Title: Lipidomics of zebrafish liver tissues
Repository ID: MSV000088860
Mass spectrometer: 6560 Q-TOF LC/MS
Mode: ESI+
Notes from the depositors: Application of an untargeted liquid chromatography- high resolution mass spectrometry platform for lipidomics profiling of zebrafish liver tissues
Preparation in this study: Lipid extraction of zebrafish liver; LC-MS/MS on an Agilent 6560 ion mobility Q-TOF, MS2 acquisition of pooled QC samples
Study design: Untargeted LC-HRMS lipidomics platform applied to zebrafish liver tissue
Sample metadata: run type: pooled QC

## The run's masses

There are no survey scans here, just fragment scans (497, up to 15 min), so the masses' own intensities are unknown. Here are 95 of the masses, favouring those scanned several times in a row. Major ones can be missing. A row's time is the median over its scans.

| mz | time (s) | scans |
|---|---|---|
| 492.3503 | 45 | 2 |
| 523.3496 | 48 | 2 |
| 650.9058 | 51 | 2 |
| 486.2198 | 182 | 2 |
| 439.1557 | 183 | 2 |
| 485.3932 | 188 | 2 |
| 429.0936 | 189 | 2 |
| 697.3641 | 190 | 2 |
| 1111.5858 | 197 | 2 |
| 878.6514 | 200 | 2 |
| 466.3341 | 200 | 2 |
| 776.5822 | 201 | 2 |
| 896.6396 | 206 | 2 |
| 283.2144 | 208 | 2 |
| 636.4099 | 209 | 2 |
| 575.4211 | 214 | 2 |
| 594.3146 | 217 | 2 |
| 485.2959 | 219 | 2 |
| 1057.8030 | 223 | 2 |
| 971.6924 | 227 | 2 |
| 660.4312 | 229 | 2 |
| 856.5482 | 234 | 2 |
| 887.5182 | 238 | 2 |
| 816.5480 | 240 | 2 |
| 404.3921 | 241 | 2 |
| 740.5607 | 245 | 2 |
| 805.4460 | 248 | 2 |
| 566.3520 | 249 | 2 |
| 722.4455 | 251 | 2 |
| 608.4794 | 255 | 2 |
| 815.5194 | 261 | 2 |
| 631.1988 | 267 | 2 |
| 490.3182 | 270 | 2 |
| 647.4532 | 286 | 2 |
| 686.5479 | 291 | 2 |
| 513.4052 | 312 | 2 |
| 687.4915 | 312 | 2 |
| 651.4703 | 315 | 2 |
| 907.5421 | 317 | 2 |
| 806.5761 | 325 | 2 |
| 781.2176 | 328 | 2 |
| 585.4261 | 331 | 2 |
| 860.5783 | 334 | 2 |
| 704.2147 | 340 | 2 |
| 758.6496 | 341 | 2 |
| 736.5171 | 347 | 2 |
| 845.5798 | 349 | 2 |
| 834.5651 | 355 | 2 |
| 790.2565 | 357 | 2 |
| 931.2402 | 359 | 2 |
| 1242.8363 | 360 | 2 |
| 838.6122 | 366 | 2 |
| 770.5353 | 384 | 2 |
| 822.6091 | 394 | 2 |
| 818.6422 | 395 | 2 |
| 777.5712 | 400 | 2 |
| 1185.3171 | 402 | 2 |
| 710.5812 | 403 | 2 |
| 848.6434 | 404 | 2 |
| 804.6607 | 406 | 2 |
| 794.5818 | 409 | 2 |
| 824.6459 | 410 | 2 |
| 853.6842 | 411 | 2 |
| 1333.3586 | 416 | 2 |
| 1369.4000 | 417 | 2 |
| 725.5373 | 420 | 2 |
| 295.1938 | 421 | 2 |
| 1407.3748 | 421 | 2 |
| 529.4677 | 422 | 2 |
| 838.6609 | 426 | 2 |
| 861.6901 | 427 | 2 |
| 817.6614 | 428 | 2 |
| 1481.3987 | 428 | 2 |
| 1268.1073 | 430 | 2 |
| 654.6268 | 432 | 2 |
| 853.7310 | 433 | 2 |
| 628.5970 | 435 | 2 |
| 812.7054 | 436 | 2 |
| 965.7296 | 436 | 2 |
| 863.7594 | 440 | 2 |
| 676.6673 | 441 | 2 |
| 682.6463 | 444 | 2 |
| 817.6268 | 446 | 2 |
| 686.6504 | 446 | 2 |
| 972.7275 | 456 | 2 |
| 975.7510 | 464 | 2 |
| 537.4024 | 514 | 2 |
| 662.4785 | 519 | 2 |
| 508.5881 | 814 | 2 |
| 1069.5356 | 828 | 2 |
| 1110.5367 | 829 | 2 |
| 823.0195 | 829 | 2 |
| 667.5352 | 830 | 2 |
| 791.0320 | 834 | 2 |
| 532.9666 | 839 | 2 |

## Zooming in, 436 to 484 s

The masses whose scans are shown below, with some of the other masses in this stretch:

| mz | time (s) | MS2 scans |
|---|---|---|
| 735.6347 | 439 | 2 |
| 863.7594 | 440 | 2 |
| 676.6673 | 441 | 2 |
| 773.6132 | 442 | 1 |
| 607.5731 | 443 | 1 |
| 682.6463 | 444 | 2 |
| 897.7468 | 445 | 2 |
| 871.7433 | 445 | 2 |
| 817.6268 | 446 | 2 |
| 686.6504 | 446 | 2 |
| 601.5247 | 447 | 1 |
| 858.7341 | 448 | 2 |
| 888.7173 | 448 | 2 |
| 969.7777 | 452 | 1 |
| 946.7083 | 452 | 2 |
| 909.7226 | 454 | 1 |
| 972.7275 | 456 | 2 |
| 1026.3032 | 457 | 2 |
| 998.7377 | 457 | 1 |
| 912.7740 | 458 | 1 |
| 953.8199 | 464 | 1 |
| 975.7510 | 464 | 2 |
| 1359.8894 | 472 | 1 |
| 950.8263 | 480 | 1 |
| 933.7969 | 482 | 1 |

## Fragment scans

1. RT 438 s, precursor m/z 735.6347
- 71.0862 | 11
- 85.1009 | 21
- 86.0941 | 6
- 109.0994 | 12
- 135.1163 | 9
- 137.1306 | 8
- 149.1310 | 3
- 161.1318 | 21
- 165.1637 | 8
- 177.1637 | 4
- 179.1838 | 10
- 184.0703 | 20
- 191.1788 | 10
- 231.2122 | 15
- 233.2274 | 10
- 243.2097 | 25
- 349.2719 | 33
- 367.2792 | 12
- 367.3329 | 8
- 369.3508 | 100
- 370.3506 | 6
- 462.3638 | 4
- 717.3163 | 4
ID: Tentative composition C49H83O4+. Class: Steroids and steroid derivatives. A better scan would help confirm this.
Peak formulas, by exact mass: 369.3508 C27H45+; 349.2719 C22H37O3+; 243.2097 C18H27+; 233.2274 C17H29+; 191.1788 C14H23+; 165.1637 C12H21+; 161.1318 C12H17+; 135.1163 C10H15+; 85.1009 C6H13+; 71.0862 C5H11+

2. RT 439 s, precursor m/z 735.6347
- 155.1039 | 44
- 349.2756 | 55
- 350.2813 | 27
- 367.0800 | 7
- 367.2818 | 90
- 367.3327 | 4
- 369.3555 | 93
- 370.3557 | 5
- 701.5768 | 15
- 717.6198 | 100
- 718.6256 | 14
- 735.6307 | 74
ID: Tentative composition C49H83O4+. Class: Steroids and steroid derivatives.
Peak formulas, by exact mass: 735.6307 precursor; 717.6198 C49H81O3+ (loss of H2O); 367.2818 C22H39O4+; 349.2756 C22H37O3+

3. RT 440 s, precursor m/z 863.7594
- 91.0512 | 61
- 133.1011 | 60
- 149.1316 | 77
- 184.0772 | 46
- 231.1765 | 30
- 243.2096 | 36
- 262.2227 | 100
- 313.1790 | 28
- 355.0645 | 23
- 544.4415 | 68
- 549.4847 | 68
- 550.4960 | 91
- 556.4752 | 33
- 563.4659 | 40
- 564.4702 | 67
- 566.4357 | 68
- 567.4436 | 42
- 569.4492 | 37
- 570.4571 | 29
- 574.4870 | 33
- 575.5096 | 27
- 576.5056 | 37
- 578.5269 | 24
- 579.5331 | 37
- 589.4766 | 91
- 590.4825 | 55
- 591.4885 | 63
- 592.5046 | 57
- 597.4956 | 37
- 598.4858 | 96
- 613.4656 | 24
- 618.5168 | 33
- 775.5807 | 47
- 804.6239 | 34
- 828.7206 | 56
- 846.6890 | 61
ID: Small ions: 149.1316 C11H17+, 133.1011 C10H13+.

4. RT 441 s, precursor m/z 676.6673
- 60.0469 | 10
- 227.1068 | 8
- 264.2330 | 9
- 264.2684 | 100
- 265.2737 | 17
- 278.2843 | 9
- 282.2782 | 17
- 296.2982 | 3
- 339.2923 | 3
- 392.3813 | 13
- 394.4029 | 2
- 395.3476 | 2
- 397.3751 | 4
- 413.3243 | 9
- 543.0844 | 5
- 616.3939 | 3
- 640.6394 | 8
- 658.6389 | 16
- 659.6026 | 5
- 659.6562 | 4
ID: The fragments point to ceramide: Cer 18:1;O2/26:1, C44H85NO3, [M+H]+.
Peak formulas, by exact mass: 640.6394 C44H82NO+ (loss of 2 H2O); 282.2782 C18H36NO+; 278.2843 C19H36N+; 264.2684 C18H34N+; 264.2330 C17H30NO+

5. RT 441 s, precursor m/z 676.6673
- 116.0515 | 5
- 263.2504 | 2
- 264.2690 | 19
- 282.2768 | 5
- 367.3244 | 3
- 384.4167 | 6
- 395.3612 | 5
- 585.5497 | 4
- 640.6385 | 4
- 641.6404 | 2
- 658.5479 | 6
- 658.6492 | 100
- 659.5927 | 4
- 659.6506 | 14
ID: Likely formula C44H85NO3 ([M+H]+, ion C44H86NO3+). Class: Sphingolipids. A better scan would help confirm this.
Peak formulas, by exact mass: 658.6492 C44H84NO2+ (loss of H2O); 640.6385 C44H82NO+ (loss of 2 H2O); 264.2690 C18H34N+

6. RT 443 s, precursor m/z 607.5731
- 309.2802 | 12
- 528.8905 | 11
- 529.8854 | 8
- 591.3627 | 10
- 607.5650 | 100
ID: Tentative composition C39H75O4+. A better scan would help confirm this.

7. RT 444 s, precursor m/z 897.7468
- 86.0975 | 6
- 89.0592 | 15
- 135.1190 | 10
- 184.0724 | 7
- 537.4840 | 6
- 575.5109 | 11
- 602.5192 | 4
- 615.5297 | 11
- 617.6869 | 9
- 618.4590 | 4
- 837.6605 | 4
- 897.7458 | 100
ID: Tentatively the lipid PC O-44:4 (C52H98NO7P, [M+NH4]+).

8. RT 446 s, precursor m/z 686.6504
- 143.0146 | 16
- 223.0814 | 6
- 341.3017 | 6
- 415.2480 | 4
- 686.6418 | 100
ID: Composition C43H85NNaO3+; not identified further. Another ion of the same compound would help confirm this.

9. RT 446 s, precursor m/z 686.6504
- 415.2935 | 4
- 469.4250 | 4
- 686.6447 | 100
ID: Tentative composition C43H85NNaO3+. Another ion of the same compound would help confirm this.

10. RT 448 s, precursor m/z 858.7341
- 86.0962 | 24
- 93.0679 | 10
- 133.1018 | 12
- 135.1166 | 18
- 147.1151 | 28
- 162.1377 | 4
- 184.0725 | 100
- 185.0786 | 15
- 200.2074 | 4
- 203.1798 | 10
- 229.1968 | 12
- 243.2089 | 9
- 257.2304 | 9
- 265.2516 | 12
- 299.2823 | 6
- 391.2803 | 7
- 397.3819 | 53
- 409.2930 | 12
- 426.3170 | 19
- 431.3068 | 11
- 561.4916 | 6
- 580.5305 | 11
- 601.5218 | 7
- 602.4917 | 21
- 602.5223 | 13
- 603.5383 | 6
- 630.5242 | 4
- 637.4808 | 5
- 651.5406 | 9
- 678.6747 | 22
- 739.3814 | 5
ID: [M+H]+ of PC O-42:1, C50H100NO7P (rule-based lipid annotation).
Peak formulas, by exact mass: 678.6747 C44H88NO3+ (loss of C6H13O4P); 630.5242 C36H73NO5P+; 602.4917 C34H69NO5P+; 580.5305 C36H70NO4+; 397.3819 C29H49+; 265.2516 C18H33O+; 243.2089 C18H27+; 203.1798 C15H23+; 184.0725 C5H15NO4P+; 135.1166 C10H15+; 133.1018 C10H13+; 86.0962 C5H12N+

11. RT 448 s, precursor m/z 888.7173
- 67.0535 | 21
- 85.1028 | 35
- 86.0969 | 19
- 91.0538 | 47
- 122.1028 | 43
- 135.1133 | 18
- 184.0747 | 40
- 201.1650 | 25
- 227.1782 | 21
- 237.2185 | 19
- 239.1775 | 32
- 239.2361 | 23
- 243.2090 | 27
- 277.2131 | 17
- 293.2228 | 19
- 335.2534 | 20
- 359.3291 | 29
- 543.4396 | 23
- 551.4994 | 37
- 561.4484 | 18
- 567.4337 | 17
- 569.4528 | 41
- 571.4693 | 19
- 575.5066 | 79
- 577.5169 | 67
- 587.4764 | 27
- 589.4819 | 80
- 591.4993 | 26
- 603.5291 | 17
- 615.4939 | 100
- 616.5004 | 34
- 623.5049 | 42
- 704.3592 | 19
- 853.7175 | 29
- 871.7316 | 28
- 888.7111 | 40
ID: Small ions: 91.0538 C7H7+, 86.0969 C5H12N+, 67.0535 C5H7+. Commonly read as 91.0538 (benzyl or tropylium), though other structures fit.

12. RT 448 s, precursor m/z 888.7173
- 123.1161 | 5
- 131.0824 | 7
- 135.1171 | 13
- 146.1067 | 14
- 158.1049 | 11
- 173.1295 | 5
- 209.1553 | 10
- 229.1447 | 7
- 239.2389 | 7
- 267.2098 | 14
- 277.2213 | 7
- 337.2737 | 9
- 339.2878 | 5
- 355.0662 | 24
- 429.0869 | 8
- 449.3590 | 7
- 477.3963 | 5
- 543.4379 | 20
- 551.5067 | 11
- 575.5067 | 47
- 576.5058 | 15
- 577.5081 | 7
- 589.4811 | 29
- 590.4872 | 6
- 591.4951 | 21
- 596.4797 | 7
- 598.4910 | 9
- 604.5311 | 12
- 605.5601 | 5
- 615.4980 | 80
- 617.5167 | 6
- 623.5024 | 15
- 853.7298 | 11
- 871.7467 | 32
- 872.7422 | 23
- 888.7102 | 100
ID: Tentative composition C57H94NO6+. Class: Glycerolipids.
Peak formulas, by exact mass: 888.7102 precursor; 623.5024 C41H67O4+; 615.4980 C39H67O5+; 604.5311 C38H70NO4+; 598.4910 C39H66O4+•; 596.4797 C42H62NO+; 591.4951 C37H67O5+; 589.4811 C37H65O5+; 551.5067 C38H65NO+•; 543.4379 C35H59O4+; 449.3590 C28H49O4+; 339.2878 C21H39O3+; 337.2737 C21H37O3+; 267.2098 C20H27+; 229.1447 C12H21O4+; 135.1171 C10H15+; 123.1161 C9H15+

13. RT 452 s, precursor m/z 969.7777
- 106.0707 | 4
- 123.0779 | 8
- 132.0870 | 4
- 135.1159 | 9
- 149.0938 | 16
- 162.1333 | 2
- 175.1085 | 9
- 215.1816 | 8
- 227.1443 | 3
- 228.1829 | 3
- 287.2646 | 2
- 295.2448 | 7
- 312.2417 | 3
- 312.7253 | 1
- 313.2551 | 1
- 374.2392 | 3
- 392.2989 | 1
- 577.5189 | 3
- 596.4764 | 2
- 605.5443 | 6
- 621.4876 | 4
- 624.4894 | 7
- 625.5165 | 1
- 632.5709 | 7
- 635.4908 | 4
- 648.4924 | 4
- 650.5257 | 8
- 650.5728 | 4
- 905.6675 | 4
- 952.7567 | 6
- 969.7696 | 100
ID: Tentative composition C63H102NO6+. The selected precursor is its M+1 isotope peak.

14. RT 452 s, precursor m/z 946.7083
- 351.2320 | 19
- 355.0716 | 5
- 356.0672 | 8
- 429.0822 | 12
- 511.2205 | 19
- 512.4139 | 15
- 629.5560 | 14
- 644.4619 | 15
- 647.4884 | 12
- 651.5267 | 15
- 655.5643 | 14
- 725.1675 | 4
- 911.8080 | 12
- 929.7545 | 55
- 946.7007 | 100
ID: Tentative composition C54H102KNO7P+. Another ion of the same compound would help confirm this.
Peak formulas, by exact mass: 946.7007 precursor; 655.5643 C43H75O4+; 351.2320 C24H31O2+

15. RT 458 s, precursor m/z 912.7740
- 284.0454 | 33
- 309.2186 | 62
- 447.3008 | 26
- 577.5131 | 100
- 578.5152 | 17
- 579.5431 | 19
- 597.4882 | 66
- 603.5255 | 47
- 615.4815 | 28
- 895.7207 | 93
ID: Tentative composition C55H103NNaO7+. Another ion of the same compound would help confirm this.
Peak formulas, by exact mass: 615.4815 C36H66NNaO5+•; 603.5255 C38H69NO4+•; 597.4882 C37H66NaO4+; 579.5431 C39H72NaO+; 577.5131 C35H70NaO4+; 309.2186 C20H30NaO+

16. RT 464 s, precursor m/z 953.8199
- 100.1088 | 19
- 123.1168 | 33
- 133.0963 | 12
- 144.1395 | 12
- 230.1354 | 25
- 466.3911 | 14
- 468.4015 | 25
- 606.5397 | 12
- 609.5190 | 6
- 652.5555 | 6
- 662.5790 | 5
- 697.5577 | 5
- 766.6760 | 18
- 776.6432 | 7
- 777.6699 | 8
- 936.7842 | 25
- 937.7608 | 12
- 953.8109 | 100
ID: Losses from the precursor: NH3 to 936.7842. Small ions: 133.0963 C5H13N2O2+, 123.1168 C9H15+.

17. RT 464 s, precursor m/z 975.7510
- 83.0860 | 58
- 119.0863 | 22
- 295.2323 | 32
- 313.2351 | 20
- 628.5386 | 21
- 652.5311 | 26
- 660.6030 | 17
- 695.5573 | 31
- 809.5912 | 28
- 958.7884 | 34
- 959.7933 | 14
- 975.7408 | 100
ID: Small ions: 119.0863 C9H11+, 83.0860 C6H11+.

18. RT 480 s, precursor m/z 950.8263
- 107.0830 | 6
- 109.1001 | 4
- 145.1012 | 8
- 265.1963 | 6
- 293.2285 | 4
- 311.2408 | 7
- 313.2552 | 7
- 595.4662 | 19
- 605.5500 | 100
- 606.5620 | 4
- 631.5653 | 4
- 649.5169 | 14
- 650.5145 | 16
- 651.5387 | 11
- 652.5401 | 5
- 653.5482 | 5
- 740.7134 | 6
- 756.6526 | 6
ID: Level 3: TG 58:7 | C61H104O6 | [M+NH4]+.
Peak formulas, by exact mass: 756.6526 C48H86NO5+ (loss of C13H22O); 740.7134 C46H94NO5+; 653.5482 C43H73O4+; 651.5387 C39H73NO6+•; 650.5145 C42H68NO4+; 649.5169 C43H69O4+; 631.5653 C41H75O4+; 605.5500 C39H73O4+; 265.1963 C20H25+; 145.1012 C11H13+; 109.1001 C8H13+

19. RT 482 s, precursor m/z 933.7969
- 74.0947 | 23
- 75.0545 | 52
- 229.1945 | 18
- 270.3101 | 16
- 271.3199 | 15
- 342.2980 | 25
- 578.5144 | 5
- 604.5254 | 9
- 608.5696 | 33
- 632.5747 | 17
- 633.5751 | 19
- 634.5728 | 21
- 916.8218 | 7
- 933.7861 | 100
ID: Tentative composition C61H105O6+. Another ion of the same compound would help confirm this.

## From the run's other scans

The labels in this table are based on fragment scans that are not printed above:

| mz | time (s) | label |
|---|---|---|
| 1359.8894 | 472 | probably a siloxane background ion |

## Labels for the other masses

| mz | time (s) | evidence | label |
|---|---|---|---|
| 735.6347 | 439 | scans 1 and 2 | tentatively C49H83O4+ |
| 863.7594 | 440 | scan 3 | not assigned |
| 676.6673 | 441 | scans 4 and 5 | Cer 18:1;O2/26:1, C44H85NO3 [M+H]+ |
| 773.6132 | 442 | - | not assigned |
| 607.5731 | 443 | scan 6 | tentatively C39H75O4+ |
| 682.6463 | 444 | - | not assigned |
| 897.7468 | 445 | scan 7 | tentatively PC O-44:4, C52H98NO7P [M+NH4]+ |
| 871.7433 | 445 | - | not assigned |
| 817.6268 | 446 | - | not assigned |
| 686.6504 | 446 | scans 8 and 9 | probably C43H85NNaO3+ |
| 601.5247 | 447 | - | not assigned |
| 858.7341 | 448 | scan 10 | PC O-42:1, C50H100NO7P [M+H]+ |
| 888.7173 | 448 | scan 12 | tentatively C57H94NO6+ |
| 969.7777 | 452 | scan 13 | perhaps an isotope peak of C63H102NO6+ |
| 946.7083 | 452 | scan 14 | tentatively C54H102KNO7P+ |
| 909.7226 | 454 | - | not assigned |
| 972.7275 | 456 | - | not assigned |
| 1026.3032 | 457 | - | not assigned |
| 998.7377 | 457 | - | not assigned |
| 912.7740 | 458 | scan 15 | tentatively C55H103NNaO7+ |
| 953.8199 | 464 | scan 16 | not assigned |
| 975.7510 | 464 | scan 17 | not assigned |
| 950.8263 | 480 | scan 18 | TG 58:7, C61H104O6 [M+NH4]+ |
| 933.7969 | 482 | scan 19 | tentatively C61H105O6+ |